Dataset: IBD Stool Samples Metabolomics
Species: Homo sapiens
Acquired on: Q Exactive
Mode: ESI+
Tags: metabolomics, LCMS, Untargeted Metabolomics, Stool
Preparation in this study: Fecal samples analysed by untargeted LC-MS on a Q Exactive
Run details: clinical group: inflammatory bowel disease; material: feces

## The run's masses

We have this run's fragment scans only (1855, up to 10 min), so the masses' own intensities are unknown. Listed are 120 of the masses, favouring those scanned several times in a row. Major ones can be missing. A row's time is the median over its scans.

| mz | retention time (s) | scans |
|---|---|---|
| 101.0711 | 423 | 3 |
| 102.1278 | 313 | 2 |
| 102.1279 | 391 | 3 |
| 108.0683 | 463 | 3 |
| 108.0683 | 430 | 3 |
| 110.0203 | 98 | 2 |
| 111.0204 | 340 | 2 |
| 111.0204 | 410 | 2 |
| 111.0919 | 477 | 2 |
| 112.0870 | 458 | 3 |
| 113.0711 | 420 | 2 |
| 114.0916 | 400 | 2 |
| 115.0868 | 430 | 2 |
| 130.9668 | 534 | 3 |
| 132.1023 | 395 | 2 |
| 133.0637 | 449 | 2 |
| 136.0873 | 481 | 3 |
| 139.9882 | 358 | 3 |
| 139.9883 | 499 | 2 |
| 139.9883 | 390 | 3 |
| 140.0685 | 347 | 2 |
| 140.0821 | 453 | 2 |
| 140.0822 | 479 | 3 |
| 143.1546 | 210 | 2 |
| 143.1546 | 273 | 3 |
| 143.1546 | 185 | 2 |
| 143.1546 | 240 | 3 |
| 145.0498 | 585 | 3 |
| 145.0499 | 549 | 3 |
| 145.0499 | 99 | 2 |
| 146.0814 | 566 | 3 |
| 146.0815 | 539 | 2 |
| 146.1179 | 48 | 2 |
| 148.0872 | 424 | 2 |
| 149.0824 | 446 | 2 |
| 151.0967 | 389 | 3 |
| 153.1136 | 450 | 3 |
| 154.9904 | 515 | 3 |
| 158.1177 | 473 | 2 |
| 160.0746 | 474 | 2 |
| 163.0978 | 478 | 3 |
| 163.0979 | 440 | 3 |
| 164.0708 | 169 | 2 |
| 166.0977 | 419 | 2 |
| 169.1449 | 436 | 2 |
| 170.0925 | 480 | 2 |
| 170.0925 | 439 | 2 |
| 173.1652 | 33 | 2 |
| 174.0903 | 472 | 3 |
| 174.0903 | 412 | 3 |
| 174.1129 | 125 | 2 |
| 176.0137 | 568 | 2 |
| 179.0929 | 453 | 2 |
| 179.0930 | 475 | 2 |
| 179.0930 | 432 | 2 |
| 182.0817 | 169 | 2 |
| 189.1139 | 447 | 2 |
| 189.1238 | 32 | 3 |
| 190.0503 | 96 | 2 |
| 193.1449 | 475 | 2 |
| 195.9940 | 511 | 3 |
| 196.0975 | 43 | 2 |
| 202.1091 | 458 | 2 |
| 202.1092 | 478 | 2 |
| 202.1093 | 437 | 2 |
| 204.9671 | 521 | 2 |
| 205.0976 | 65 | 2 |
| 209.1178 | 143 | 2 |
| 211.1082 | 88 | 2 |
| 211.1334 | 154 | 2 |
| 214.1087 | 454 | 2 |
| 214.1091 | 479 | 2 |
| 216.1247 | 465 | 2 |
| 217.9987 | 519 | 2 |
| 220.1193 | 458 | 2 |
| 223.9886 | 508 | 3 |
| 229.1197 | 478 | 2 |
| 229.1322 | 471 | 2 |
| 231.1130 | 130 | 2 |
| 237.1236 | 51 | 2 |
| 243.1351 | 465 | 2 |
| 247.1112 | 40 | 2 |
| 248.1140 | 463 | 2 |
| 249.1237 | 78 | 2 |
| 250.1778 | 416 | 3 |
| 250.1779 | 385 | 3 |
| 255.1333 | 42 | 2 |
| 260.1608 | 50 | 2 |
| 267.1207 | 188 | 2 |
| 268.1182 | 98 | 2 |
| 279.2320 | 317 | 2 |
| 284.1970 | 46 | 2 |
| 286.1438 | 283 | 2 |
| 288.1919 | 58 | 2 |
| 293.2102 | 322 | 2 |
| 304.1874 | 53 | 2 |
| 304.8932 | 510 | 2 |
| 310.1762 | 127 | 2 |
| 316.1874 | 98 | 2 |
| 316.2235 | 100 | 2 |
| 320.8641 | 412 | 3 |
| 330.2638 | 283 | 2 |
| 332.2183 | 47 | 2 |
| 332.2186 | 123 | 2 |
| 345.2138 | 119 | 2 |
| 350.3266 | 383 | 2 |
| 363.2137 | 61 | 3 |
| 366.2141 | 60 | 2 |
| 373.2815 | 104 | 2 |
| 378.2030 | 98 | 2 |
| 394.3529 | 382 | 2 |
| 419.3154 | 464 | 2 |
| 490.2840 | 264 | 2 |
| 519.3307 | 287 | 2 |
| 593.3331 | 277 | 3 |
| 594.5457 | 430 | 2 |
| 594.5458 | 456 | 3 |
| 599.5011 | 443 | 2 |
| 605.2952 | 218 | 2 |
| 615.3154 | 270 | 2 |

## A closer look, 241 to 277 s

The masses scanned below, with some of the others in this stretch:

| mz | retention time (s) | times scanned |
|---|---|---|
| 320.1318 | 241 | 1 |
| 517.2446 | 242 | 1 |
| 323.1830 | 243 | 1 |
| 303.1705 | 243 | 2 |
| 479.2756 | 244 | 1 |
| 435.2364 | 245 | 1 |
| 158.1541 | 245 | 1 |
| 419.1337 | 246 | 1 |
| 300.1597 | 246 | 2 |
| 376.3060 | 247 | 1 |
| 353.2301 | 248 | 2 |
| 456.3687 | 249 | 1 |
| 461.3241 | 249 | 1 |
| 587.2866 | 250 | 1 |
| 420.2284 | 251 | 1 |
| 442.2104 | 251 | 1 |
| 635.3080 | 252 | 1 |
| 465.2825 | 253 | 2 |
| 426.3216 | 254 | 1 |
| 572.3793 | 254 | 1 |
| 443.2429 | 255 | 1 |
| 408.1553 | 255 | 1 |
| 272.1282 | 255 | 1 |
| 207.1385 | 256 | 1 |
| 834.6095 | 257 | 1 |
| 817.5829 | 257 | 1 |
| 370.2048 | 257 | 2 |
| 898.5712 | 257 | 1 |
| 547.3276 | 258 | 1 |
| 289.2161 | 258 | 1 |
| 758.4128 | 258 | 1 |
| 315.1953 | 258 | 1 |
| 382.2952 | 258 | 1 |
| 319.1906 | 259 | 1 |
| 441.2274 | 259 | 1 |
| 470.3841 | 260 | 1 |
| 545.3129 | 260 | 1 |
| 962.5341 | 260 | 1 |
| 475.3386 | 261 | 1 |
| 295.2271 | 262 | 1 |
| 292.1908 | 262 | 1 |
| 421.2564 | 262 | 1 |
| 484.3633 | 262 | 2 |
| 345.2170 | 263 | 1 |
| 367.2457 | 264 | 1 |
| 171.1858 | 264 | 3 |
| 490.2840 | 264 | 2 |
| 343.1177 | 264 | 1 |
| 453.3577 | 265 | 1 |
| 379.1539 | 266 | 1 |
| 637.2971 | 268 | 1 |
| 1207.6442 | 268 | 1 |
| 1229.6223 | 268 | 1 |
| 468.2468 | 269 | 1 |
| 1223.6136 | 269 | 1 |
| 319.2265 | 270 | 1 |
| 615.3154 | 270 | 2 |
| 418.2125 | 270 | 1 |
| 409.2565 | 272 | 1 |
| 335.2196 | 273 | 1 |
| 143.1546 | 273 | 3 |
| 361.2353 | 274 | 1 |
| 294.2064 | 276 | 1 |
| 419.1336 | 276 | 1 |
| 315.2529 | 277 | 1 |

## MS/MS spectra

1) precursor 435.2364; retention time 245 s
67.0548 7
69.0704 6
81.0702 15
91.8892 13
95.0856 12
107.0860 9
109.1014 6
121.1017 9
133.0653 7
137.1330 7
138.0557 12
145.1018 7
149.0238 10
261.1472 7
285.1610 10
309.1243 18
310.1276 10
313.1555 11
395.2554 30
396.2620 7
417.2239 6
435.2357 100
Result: Small ions: 145.1018 C11H13+, 138.0557 C7H8NO2+, 137.1330 C10H17+, 121.1017 C9H13+, 109.1014 C8H13+, 107.0860 C8H11+, 95.0856 C7H11+, 81.0702 C6H9+, 69.0704 C5H9+, 67.0548 C5H7+.

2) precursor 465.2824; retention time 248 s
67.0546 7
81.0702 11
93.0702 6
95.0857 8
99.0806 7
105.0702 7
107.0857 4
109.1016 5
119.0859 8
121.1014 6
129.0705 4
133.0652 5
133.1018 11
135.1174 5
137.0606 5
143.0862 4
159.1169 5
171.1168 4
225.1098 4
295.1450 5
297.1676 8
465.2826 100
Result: Small ions: 171.1168 C13H15+, 159.1169 C12H15+, 143.0862 C11H11+, 135.1174 C10H15+, 133.1018 C10H13+, 129.0705 C10H9+, 121.1014 C9H13+, 119.0859 C9H11+, 109.1016 C8H13+, 107.0857 C8H11+, 105.0702 C8H9+, 99.0806 C6H11O+, 95.0857 C7H11+, 93.0702 C7H9+, 81.0702 C6H9+, 67.0546 C5H7+. Ranked ion formulas (unconfirmed): C30H41O2S+ 0.48; C24H42NaO7+ 0.19.

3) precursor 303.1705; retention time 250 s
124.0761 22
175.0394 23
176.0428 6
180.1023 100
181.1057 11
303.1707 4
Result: Ion formula probably C17H23N2O3+.
Peak assignments:
m/z 124.0761 C7H10NO+
m/z 175.0394 C10H7O3+
m/z 180.1023 C10H14NO2+
m/z 303.1707 precursor

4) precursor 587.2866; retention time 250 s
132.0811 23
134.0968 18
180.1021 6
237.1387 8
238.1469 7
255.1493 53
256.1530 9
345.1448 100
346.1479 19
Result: C33H39N4O6+; most likely C33H38N4O6 as [M+H]+. No structure assigned. Class: Tetrapyrroles and derivatives.
Peak assignments:
m/z 132.0811 C9H10N+
m/z 134.0968 C9H12N+
m/z 180.1021 C10H14NO2+
m/z 237.1387 C16H17N2+
m/z 255.1493 C16H19N2O+
m/z 345.1448 C18H21N2O5+

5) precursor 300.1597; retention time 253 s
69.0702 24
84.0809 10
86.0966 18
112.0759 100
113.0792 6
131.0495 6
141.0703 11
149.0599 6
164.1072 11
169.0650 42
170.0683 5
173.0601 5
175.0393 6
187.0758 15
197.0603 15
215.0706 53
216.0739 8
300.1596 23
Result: [M+H]+ of C18H21NO3; best candidate, uncertain: O=C(C=CC=CC=Cc1ccc(O)c(O)c1)N1CCCCC1.
Possible structures for C18H21NO3 [M+H]+ (probability):
O=C(C=CC=CC=Cc1ccc(O)c(O)c1)N1CCCCC1 (0.56)
something else (0.44)
Peak assignments:
m/z 69.0702 C5H9+
m/z 84.0809 C5H10N+
m/z 86.0966 C5H12N+
m/z 112.0759 C6H10NO+
m/z 131.0495 C9H7O+
m/z 141.0703 C11H9+
m/z 149.0599 C9H9O2+
m/z 164.1072 C10H14NO+
m/z 169.0650 C12H9O+
m/z 173.0601 C11H9O2+
m/z 175.0393 C10H7O3+
m/z 187.0758 C12H11O2+
m/z 197.0603 C13H9O2+
m/z 215.0706 C13H11O3+
m/z 300.1596 precursor

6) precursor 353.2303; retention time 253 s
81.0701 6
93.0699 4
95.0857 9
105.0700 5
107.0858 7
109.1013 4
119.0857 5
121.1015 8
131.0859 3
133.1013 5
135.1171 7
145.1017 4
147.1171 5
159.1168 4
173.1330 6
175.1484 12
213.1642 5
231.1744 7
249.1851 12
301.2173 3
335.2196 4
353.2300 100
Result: Ion formula probably C18H34NaO5+. A better scan would help confirm this.
Peak assignments:
m/z 81.0701 C6H9+
m/z 93.0699 C7H9+
m/z 95.0857 C7H11+
m/z 105.0700 C8H9+
m/z 107.0858 C8H11+
m/z 109.1013 C8H13+
m/z 119.0857 C9H11+
m/z 121.1015 C9H13+
m/z 131.0859 C10H11+
m/z 133.1013 C10H13+
m/z 135.1171 C10H15+
m/z 145.1017 C11H13+
m/z 147.1171 C11H15+
m/z 159.1168 C12H15+
m/z 173.1330 C13H17+
m/z 175.1484 C13H19+
m/z 213.1642 C16H21+
m/z 231.1744 C16H23O+
m/z 249.1851 C16H25O2+
m/z 335.2196 C18H32NaO4+
m/z 353.2300 precursor

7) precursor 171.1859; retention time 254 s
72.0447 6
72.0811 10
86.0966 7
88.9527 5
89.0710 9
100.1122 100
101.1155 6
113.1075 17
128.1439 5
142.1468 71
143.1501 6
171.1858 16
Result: C10H23N2+; most likely C10H22N2 as [M+H]+. No structure assigned.
Possible structures for C10H22N2 [M+H]+ (probability):
N,N,N',N'-tetraethylethene-1,2-diamine, CCN(C=CN(CC)CC)CC (0.17)
something else (0.83)
Peak assignments:
m/z 72.0811 C4H10N+
m/z 86.0966 C5H12N+
m/z 100.1122 C6H14N+
m/z 113.1075 C6H13N2+
m/z 128.1439 C8H18N+
m/z 171.1858 precursor

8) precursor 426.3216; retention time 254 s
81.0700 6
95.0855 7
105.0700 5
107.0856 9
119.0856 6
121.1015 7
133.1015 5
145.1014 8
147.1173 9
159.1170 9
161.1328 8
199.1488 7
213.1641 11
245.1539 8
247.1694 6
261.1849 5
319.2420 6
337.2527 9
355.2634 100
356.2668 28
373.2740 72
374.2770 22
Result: Putatively cholic acid (C24H40O5, [M+NH4]+): CC(CCC(=O)O)C1CCC2C3C(O)CC4CC(O)CCC4(C)C3CC(O)C12C. (Lipids and lipid-like molecules / Steroids and steroid derivatives).
Peak assignments:
m/z 81.0700 C6H9+
m/z 95.0855 C7H11+
m/z 105.0700 C8H9+
m/z 107.0856 C8H11+
m/z 119.0856 C9H11+
m/z 121.1015 C9H13+
m/z 133.1015 C10H13+
m/z 145.1014 C11H13+
m/z 147.1173 C11H15+
m/z 159.1170 C12H15+
m/z 161.1328 C12H17+
m/z 199.1488 C15H19+
m/z 213.1641 C16H21+
m/z 337.2527 C24H33O+
m/z 355.2634 C24H35O2+
m/z 373.2740 C24H37O3+

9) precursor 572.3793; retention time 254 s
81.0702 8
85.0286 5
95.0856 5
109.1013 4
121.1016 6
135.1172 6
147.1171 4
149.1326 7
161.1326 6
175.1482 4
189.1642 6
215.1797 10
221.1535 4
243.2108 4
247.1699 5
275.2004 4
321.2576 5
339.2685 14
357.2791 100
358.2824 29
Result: Ion formula C30H54NO9+; adduct and structure open. Some main peaks are unassigned, so the spectrum may be mixed.

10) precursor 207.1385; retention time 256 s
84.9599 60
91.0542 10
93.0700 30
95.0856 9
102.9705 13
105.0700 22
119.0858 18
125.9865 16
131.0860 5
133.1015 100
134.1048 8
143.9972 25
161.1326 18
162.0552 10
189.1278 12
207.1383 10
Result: Ion formula probably C13H19O2+. The call may need more than this one scan.
Peak assignments:
m/z 91.0542 C7H7+
m/z 93.0700 C7H9+
m/z 95.0856 C7H11+
m/z 105.0700 C8H9+
m/z 119.0858 C9H11+
m/z 131.0860 C10H11+
m/z 133.1015 C10H13+
m/z 161.1326 C12H17+
m/z 189.1278 C13H17O+
m/z 207.1383 precursor

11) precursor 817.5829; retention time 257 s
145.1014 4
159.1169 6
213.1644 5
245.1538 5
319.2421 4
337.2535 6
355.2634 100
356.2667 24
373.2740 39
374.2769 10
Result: Comes out with scan 8, and together they fit one molecule, C24H40O5, as [M+NH4]+ there and [2M+H]+ here. That would make the ion C48H81O10+.
Peak assignments:
m/z 145.1014 C11H13+
m/z 159.1169 C12H15+
m/z 213.1644 C16H21+
m/z 245.1538 C16H21O2+
m/z 319.2421 C24H31+
m/z 337.2535 C24H33O+
m/z 355.2634 C24H35O2+
m/z 373.2740 C24H37O3+

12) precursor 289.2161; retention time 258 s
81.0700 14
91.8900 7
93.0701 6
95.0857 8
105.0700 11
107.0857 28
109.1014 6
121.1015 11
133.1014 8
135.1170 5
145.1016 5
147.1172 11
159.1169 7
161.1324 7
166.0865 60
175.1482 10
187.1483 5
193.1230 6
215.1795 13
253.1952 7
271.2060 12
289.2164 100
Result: Ion formula C19H29O2+; adduct and structure open.
Possible structures (probability):
Oxandrolone, CC12COC(=O)CC1CCC1C2CCC2(C)C1CCC2(C)O as [M+H-H2O]+ (0.10)
16-alpha-hydroxyandrosterone, CC12CCC3C(CCC4CC(O)CCC43C)C1CC(O)C2=O as [M+H-H2O]+ (0.07)
CC12CCC3C(CCC4CCCCC43C)C1CC(=O)C2=O as [M+H]+ (0.07)
CC1(C)CCC2=C1CCC1C2CCC2CC(=O)OCC21C as [M+H]+ (0.04)
CC12CCCC1C1CCC3CC(=O)CC(=O)C3(C)C1CC2 as [M+H]+ (0.04)
something else (0.68)
Peak assignments:
m/z 81.0700 C6H9+
m/z 93.0701 C7H9+
m/z 95.0857 C7H11+
m/z 105.0700 C8H9+
m/z 107.0857 C8H11+
m/z 109.1014 C8H13+
m/z 121.1015 C9H13+
m/z 133.1014 C10H13+
m/z 135.1170 C10H15+
m/z 145.1016 C11H13+
m/z 147.1172 C11H15+
m/z 159.1169 C12H15+
m/z 161.1324 C12H17+
m/z 175.1482 C13H19+
m/z 187.1483 C14H19+
m/z 193.1230 C12H17O2+
m/z 215.1795 C16H23+
m/z 253.1952 C19H25+
m/z 271.2060 C19H27O+
m/z 289.2164 precursor

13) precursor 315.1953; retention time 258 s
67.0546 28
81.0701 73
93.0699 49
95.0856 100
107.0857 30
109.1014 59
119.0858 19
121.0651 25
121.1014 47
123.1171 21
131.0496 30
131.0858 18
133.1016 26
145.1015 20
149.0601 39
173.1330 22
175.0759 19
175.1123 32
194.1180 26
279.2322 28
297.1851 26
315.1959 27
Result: Ion formula C20H27O3+; adduct and structure open.
Peak assignments:
m/z 67.0546 C5H7+
m/z 81.0701 C6H9+
m/z 93.0699 C7H9+
m/z 95.0856 C7H11+
m/z 107.0857 C8H11+
m/z 109.1014 C8H13+
m/z 119.0858 C9H11+
m/z 121.0651 C8H9O+
m/z 121.1014 C9H13+
m/z 123.1171 C9H15+
m/z 131.0496 C9H7O+
m/z 131.0858 C10H11+
m/z 133.1016 C10H13+
m/z 145.1015 C11H13+
m/z 149.0601 C9H9O2+
m/z 173.1330 C13H17+
m/z 175.0759 C11H11O2+
m/z 175.1123 C12H15O+
m/z 297.1851 C20H25O2+
m/z 315.1959 precursor

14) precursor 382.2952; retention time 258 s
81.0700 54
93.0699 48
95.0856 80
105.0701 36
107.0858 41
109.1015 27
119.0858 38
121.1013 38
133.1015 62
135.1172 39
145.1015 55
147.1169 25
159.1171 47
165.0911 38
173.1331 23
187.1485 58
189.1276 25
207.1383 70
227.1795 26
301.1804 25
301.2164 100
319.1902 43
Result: C22H40NO4+; most likely C22H36O4 as [M+NH4]+. No structure assigned.
Peak assignments:
m/z 81.0700 C6H9+
m/z 93.0699 C7H9+
m/z 95.0856 C7H11+
m/z 105.0701 C8H9+
m/z 107.0858 C8H11+
m/z 109.1015 C8H13+
m/z 119.0858 C9H11+
m/z 121.1013 C9H13+
m/z 133.1015 C10H13+
m/z 135.1172 C10H15+
m/z 145.1015 C11H13+
m/z 147.1169 C11H15+
m/z 159.1171 C12H15+
m/z 165.0911 C10H13O2+
m/z 173.1331 C13H17+
m/z 187.1485 C14H19+
m/z 189.1276 C13H17O+
m/z 207.1383 C13H19O2+
m/z 301.2164 C20H29O2+

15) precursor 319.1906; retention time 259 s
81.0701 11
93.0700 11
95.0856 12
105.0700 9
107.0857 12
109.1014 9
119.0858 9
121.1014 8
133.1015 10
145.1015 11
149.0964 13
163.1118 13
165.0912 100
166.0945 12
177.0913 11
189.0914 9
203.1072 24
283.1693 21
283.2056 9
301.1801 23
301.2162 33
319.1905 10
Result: C19H27O4+; most likely C19H26O4 as [M+H]+. No structure assigned.
Possible structures for C19H26O4 [M+H]+ (probability):
Cc1c(C)c2c(c(C)c1O)C=CC(C)(CCCC(C)C(=O)O)O2 (in silico) (0.12)
something else (0.88)
Peak assignments:
m/z 81.0701 C6H9+
m/z 93.0700 C7H9+
m/z 95.0856 C7H11+
m/z 105.0700 C8H9+
m/z 107.0857 C8H11+
m/z 109.1014 C8H13+
m/z 119.0858 C9H11+
m/z 121.1014 C9H13+
m/z 133.1015 C10H13+
m/z 145.1015 C11H13+
m/z 149.0964 C10H13O+
m/z 163.1118 C11H15O+
m/z 165.0912 C10H13O2+
m/z 177.0913 C11H13O2+
m/z 189.0914 C12H13O2+
m/z 203.1072 C13H15O2+
m/z 283.1693 C19H23O2+
m/z 301.1801 C19H25O3+
m/z 319.1905 precursor

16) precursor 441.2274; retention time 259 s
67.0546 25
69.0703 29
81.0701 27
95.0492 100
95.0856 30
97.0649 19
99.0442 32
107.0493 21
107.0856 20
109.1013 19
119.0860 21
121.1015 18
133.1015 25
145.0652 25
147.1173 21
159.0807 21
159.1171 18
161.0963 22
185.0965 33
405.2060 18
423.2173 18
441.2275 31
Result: Ion formula C26H33O6+; adduct and structure open.
Peak assignments:
m/z 67.0546 C5H7+
m/z 69.0703 C5H9+
m/z 81.0701 C6H9+
m/z 95.0492 C6H7O+
m/z 95.0856 C7H11+
m/z 97.0649 C6H9O+
m/z 99.0442 C5H7O2+
m/z 107.0493 C7H7O+
m/z 107.0856 C8H11+
m/z 109.1013 C8H13+
m/z 119.0860 C9H11+
m/z 121.1015 C9H13+
m/z 133.1015 C10H13+
m/z 145.0652 C10H9O+
m/z 147.1173 C11H15+
m/z 159.0807 C11H11O+
m/z 159.1171 C12H15+
m/z 161.0963 C11H13O+
m/z 185.0965 C13H13O+
m/z 405.2060 C26H29O4+
m/z 423.2173 C26H31O5+
m/z 441.2275 precursor

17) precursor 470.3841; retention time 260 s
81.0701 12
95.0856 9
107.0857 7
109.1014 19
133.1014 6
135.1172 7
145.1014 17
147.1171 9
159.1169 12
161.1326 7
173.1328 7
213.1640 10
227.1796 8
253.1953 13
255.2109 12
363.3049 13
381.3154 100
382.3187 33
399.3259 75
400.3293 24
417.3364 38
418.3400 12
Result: C27H52NO5+; most likely C27H48O5 as [M+NH4]+. No structure assigned. Class: Steroids and steroid derivatives.
Possible structures for C27H48O5 [M+NH4]+ (probability):
5beta-Bufol, CC(CCCC(C)(O)CO)C1CCC2C3C(O)CC4CC(O)CCC4(C)C3CC(O)C12C (0.14)
5b-Cholestane-3a,7a,12a,24,25-pentol, CC(CCC(O)C(C)(C)O)C1CCC2C3C(O)CC4CC(O)CCC4(C)C3CC(O)C12C (0.08)
5b-Cholestane-3a,7a,12a,23R,25-pentol, CC(CC(O)CC(C)(C)O)C1CCC2C3C(O)CC4CC(O)CCC4(C)C3CC(O)C12C (0.05)
5beta-cholestane-3alpha,7alpha,12alpha,24,26-pentol, CC(CO)C(O)CCC(C)C1CCC2C3C(O)CC4CC(O)CCC4(C)C3CC(O)C12C (0.04)
something else (0.69)
Peak assignments:
m/z 81.0701 C6H9+
m/z 95.0856 C7H11+
m/z 107.0857 C8H11+
m/z 109.1014 C8H13+
m/z 133.1014 C10H13+
m/z 135.1172 C10H15+
m/z 145.1014 C11H13+
m/z 147.1171 C11H15+
m/z 159.1169 C12H15+
m/z 161.1326 C12H17+
m/z 173.1328 C13H17+
m/z 213.1640 C16H21+
m/z 227.1796 C17H23+
m/z 253.1953 C19H25+
m/z 255.2109 C19H27+
m/z 381.3154 C27H41O+
m/z 399.3259 C27H43O2+
m/z 417.3364 C27H45O3+

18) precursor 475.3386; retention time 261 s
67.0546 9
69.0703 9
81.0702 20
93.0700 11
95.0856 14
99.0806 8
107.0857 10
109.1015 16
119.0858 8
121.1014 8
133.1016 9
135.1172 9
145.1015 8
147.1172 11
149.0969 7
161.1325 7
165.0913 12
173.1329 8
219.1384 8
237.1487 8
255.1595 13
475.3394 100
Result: Comes out with scan 17, and together they fit one molecule, C27H48O5, as [M+NH4]+ there and [M+Na]+ here. [M+Na]+ of C27H48O5; a weak lead is Latimerol, CC(CCCC(CO)CO)C1CCC2C3C(O)CC4CC(O)CCC4(C)C3CC(O)C12C or something close to it. This ion alone may not settle the call.
Peak assignments:
m/z 67.0546 C5H7+
m/z 69.0703 C5H9+
m/z 81.0702 C6H9+
m/z 93.0700 C7H9+
m/z 95.0856 C7H11+
m/z 99.0806 C6H11O+
m/z 107.0857 C8H11+
m/z 109.1015 C8H13+
m/z 119.0858 C9H11+
m/z 121.1014 C9H13+
m/z 133.1016 C10H13+
m/z 135.1172 C10H15+
m/z 145.1015 C11H13+
m/z 147.1172 C11H15+
m/z 149.0969 C10H13O+
m/z 161.1325 C12H17+
m/z 165.0913 C10H13O2+
m/z 173.1329 C13H17+
m/z 219.1384 C14H19O2+
m/z 237.1487 C14H21O3+
m/z 255.1595 C14H23O4+
m/z 475.3394 precursor

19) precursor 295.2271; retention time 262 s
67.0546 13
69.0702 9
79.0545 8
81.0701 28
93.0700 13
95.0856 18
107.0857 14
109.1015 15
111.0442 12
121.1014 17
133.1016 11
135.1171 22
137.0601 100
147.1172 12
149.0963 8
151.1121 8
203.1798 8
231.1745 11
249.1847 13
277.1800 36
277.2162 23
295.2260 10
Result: Ion formula C18H31O3+; adduct and structure open.
Peak assignments:
m/z 67.0546 C5H7+
m/z 69.0702 C5H9+
m/z 79.0545 C6H7+
m/z 81.0701 C6H9+
m/z 93.0700 C7H9+
m/z 95.0856 C7H11+
m/z 107.0857 C8H11+
m/z 109.1015 C8H13+
m/z 111.0442 C6H7O2+
m/z 121.1014 C9H13+
m/z 133.1016 C10H13+
m/z 135.1171 C10H15+
m/z 137.0601 C8H9O2+
m/z 147.1172 C11H15+
m/z 149.0963 C10H13O+
m/z 151.1121 C10H15O+
m/z 203.1798 C15H23+
m/z 231.1745 C16H23O+
m/z 249.1847 C16H25O2+
m/z 277.2162 C18H29O2+
m/z 295.2260 precursor

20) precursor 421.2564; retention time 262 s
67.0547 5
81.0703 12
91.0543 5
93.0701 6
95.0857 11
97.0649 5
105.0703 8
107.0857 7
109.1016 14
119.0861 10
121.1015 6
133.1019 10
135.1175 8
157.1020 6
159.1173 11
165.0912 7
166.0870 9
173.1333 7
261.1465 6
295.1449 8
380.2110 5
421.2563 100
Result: C22H38NaO6+; most likely C22H38O6 as [M+Na]+. No structure assigned. This ion alone may not settle the call.
Peak assignments:
m/z 67.0547 C5H7+
m/z 81.0703 C6H9+
m/z 91.0543 C7H7+
m/z 93.0701 C7H9+
m/z 95.0857 C7H11+
m/z 97.0649 C6H9O+
m/z 105.0703 C8H9+
m/z 107.0857 C8H11+
m/z 109.1016 C8H13+
m/z 119.0861 C9H11+
m/z 121.1015 C9H13+
m/z 133.1019 C10H13+
m/z 135.1175 C10H15+
m/z 157.1020 C12H13+
m/z 159.1173 C12H15+
m/z 165.0912 C10H13O2+
m/z 173.1333 C13H17+
m/z 261.1465 C14H22NaO3+
m/z 421.2563 precursor

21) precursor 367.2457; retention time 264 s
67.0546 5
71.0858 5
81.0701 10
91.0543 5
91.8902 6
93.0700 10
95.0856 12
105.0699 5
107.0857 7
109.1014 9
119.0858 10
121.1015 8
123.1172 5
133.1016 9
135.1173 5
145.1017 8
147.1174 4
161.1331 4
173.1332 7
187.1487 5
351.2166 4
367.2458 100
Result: Ion formula probably C19H36NaO5+. This ion alone may not settle the call.
Peak assignments:
m/z 67.0546 C5H7+
m/z 71.0858 C5H11+
m/z 81.0701 C6H9+
m/z 91.0543 C7H7+
m/z 93.0700 C7H9+
m/z 95.0856 C7H11+
m/z 105.0699 C8H9+
m/z 107.0857 C8H11+
m/z 109.1014 C8H13+
m/z 119.0858 C9H11+
m/z 121.1015 C9H13+
m/z 123.1172 C9H15+
m/z 133.1016 C10H13+
m/z 135.1173 C10H15+
m/z 145.1017 C11H13+
m/z 147.1174 C11H15+
m/z 161.1331 C12H17+
m/z 173.1332 C13H17+
m/z 187.1487 C14H19+
m/z 367.2458 precursor

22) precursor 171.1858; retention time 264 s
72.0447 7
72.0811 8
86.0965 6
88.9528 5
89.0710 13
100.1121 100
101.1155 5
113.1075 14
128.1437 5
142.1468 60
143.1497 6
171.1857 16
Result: C10H23N2+; most likely C10H22N2 as [M+H]+. No structure assigned.
Possible structures for C10H22N2 [M+H]+ (probability):
N,N,N',N'-tetraethylethene-1,2-diamine, CCN(C=CN(CC)CC)CC (0.17)
something else (0.83)
Peak assignments:
m/z 72.0811 C4H10N+
m/z 86.0965 C5H12N+
m/z 100.1121 C6H14N+
m/z 113.1075 C6H13N2+
m/z 128.1437 C8H18N+
m/z 171.1857 precursor

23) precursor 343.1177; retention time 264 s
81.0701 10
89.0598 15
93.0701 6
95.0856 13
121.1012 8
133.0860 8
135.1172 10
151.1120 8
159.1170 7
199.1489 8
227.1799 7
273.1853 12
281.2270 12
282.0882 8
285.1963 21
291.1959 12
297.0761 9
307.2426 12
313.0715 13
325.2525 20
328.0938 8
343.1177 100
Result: Ion formula probably C19H19O6+. This ion alone may not settle the call.

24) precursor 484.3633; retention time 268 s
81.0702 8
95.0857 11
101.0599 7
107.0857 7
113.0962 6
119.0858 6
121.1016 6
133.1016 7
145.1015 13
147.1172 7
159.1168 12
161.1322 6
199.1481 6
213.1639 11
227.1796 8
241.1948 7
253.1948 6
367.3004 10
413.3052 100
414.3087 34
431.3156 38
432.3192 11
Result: C27H50NO6+; most likely C27H46O6 as [M+NH4]+. No structure assigned. Class: Steroids and steroid derivatives.
Possible structures for C27H46O6 [M+NH4]+ (probability):
CC(CCC(O)C(C)C(=O)O)C1CCC2C3C(O)CC4CC(O)CCC4(C)C3CC(O)C12C (0.13)
CC(CCCC(C)(O)C(=O)O)C1CCC2C3C(O)CC4CC(O)CCC4(C)C3CC(O)C12C (0.11)
CC(CCC(O)C(C)C(=O)O)C1C(O)CC2C3C(O)CC4CC(O)CCC4(C)C3CCC21C (0.03)
something else (0.73)
Peak assignments:
m/z 81.0702 C6H9+
m/z 95.0857 C7H11+
m/z 101.0599 C5H9O2+
m/z 107.0857 C8H11+
m/z 113.0962 C7H13O+
m/z 119.0858 C9H11+
m/z 121.1016 C9H13+
m/z 133.1016 C10H13+
m/z 145.1015 C11H13+
m/z 147.1172 C11H15+
m/z 159.1168 C12H15+
m/z 161.1322 C12H17+
m/z 199.1481 C15H19+
m/z 213.1639 C16H21+
m/z 227.1796 C17H23+
m/z 241.1948 C18H25+
m/z 253.1948 C19H25+
m/z 367.3004 C26H39O+
m/z 413.3052 C27H41O3+
m/z 431.3156 C27H43O4+

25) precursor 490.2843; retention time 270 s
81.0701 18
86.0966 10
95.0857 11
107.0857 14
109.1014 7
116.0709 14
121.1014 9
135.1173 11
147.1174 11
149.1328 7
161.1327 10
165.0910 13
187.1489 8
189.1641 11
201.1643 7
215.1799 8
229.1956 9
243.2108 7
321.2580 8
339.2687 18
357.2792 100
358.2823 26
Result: Ion formula C24H44NO7S+; adduct and structure open.

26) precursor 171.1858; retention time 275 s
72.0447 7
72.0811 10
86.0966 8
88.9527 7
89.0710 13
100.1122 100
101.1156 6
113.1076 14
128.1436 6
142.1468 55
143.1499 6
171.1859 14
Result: C10H23N2+; most likely C10H22N2 as [M+H]+. No structure assigned.
Possible structures for C10H22N2 [M+H]+ (probability):
N,N,N',N'-tetraethylethene-1,2-diamine, CCN(C=CN(CC)CC)CC (0.17)
something else (0.83)
Peak assignments:
m/z 72.0811 C4H10N+
m/z 86.0966 C5H12N+
m/z 100.1122 C6H14N+
m/z 113.1076 C6H13N2+
m/z 128.1436 C8H18N+
m/z 171.1859 precursor

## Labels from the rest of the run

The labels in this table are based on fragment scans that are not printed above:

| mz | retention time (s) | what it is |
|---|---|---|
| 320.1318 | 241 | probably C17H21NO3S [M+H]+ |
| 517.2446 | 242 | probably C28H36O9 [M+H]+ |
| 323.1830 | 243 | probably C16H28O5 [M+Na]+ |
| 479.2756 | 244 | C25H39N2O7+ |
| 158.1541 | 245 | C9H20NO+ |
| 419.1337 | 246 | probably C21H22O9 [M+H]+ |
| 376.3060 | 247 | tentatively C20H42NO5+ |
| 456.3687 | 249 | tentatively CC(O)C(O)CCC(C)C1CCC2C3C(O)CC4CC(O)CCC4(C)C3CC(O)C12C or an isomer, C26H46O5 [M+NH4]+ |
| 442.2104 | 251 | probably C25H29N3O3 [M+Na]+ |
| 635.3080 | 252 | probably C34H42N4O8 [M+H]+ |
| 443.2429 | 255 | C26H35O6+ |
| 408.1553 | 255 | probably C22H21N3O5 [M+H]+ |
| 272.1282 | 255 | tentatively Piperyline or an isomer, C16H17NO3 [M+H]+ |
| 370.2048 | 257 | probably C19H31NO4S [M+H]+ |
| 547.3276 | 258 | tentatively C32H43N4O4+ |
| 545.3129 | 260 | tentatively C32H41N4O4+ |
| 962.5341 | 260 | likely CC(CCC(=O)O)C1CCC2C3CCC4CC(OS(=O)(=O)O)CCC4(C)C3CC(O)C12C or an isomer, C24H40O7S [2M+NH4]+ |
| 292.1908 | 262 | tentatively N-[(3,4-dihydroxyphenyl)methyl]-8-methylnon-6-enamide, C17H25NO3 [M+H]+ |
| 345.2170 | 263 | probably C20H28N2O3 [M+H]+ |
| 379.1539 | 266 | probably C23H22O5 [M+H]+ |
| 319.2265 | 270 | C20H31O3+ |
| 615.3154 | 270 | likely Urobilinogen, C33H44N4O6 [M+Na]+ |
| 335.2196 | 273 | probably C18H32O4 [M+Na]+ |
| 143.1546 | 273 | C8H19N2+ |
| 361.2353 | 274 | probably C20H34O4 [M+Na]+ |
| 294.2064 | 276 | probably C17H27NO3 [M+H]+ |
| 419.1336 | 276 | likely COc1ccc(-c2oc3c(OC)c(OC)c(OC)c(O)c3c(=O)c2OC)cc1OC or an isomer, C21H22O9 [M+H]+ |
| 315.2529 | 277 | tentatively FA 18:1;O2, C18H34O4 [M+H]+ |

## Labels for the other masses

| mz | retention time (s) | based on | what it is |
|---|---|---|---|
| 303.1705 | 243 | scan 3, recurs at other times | tentatively C17H23N2O3+ (perhaps background, or a peak's tail) |
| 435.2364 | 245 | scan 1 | unknown |
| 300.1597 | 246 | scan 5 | tentatively O=C(C=CC=CC=Cc1ccc(O)c(O)c1)N1CCCCC1, C18H21NO3 [M+H]+ |
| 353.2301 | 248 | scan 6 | tentatively C18H34NaO5+ |
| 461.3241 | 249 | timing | probably [M+Na]+ of the molecule that gives 456.3687 (C26H46O5) |
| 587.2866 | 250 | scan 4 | probably C33H38N4O6 [M+H]+ |
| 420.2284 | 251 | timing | probably [M+H]+ of the molecule that gives 442.2104 (C25H29N3O3) |
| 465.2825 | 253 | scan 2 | unknown |
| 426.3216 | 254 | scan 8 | putatively cholic acid, C24H40O5 [M+NH4]+ |
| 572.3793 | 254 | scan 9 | probably C30H54NO9+ (the spectrum may be mixed) |
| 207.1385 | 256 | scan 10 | tentatively C13H19O2+ |
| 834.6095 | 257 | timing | probably [2M+NH4]+ of the molecule that gives 426.3216 (putatively cholic acid) |
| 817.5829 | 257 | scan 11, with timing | probably [2M+H]+ of the molecule that gives 426.3216 (putatively cholic acid) |
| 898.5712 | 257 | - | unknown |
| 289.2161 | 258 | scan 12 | C19H29O2+ |
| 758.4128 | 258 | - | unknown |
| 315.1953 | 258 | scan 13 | C20H27O3+ |
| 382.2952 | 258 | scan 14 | probably C22H36O4 [M+NH4]+ |
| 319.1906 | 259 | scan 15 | probably C19H26O4 [M+H]+ |
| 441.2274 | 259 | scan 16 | C26H33O6+ |
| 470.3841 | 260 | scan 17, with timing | probably [M+NH4]+ of the molecule that gives 475.3386 (tentatively Latimerol or an isomer) |
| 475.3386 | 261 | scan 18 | tentatively Latimerol or an isomer, C27H48O5 [M+Na]+ |
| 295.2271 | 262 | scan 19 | C18H31O3+ |
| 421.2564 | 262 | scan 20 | probably C22H38O6 [M+Na]+ |
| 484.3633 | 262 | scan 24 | probably C27H46O6 [M+NH4]+ |
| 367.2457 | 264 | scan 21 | tentatively C19H36NaO5+ |
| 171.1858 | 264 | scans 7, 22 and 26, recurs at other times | probably C10H22N2 [M+H]+ (perhaps background, or a peak's tail) |
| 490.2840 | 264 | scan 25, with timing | probably [M+NH4]+ of the molecule that gives 962.5341 (C24H40O7S) |
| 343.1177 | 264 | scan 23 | tentatively C19H19O6+ |
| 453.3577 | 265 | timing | probably [M+H]+ of the molecule that gives 475.3386 (tentatively Latimerol or an isomer) |
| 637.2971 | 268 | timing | probably [M+2Na-H]+ of the molecule that gives 615.3154 (likely Urobilinogen) |
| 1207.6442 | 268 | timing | probably [2M+Na]+ of the molecule that gives 615.3154 (likely Urobilinogen) |
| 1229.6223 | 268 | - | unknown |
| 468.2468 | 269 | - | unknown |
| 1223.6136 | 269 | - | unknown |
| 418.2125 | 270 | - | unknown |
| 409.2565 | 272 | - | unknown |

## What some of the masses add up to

- At 249 s, 2 masses probably come from one molecule, tentatively CC(O)C(O)CCC(C)C1CCC2C3C(O)CC4CC(O)CCC4(C)C3CC(O)C12C or an isomer (C26H46O5): 456.3687 [M+NH4]+ and 461.3241 [M+Na]+.
- At 251 s, 2 masses probably come from one molecule, C25H29N3O3: 442.2104 [M+Na]+ and 420.2284 [M+H]+.
- At 254 s, 3 masses probably come from one molecule, putatively cholic acid (C24H40O5): 426.3216 [M+NH4]+, 817.5829 [2M+H]+ and 834.6095 [2M+NH4]+.
- At 260 s, 2 masses probably come from one molecule, likely CC(CCC(=O)O)C1CCC2C3CCC4CC(OS(=O)(=O)O)CCC4(C)C3CC(O)C12C or an isomer (C24H40O7S): 962.5341 [2M+NH4]+ and 490.2840 [M+NH4]+.
- At 261 s, 3 masses probably come from one molecule, tentatively Latimerol or an isomer (C27H48O5): 475.3386 [M+Na]+, 453.3577 [M+H]+ and 470.3841 [M+NH4]+.
- At 270 s, 3 masses probably come from one molecule, likely Urobilinogen (C33H44N4O6): 615.3154 [M+Na]+, 637.2971 [M+2Na-H]+ and 1207.6442 [2M+Na]+.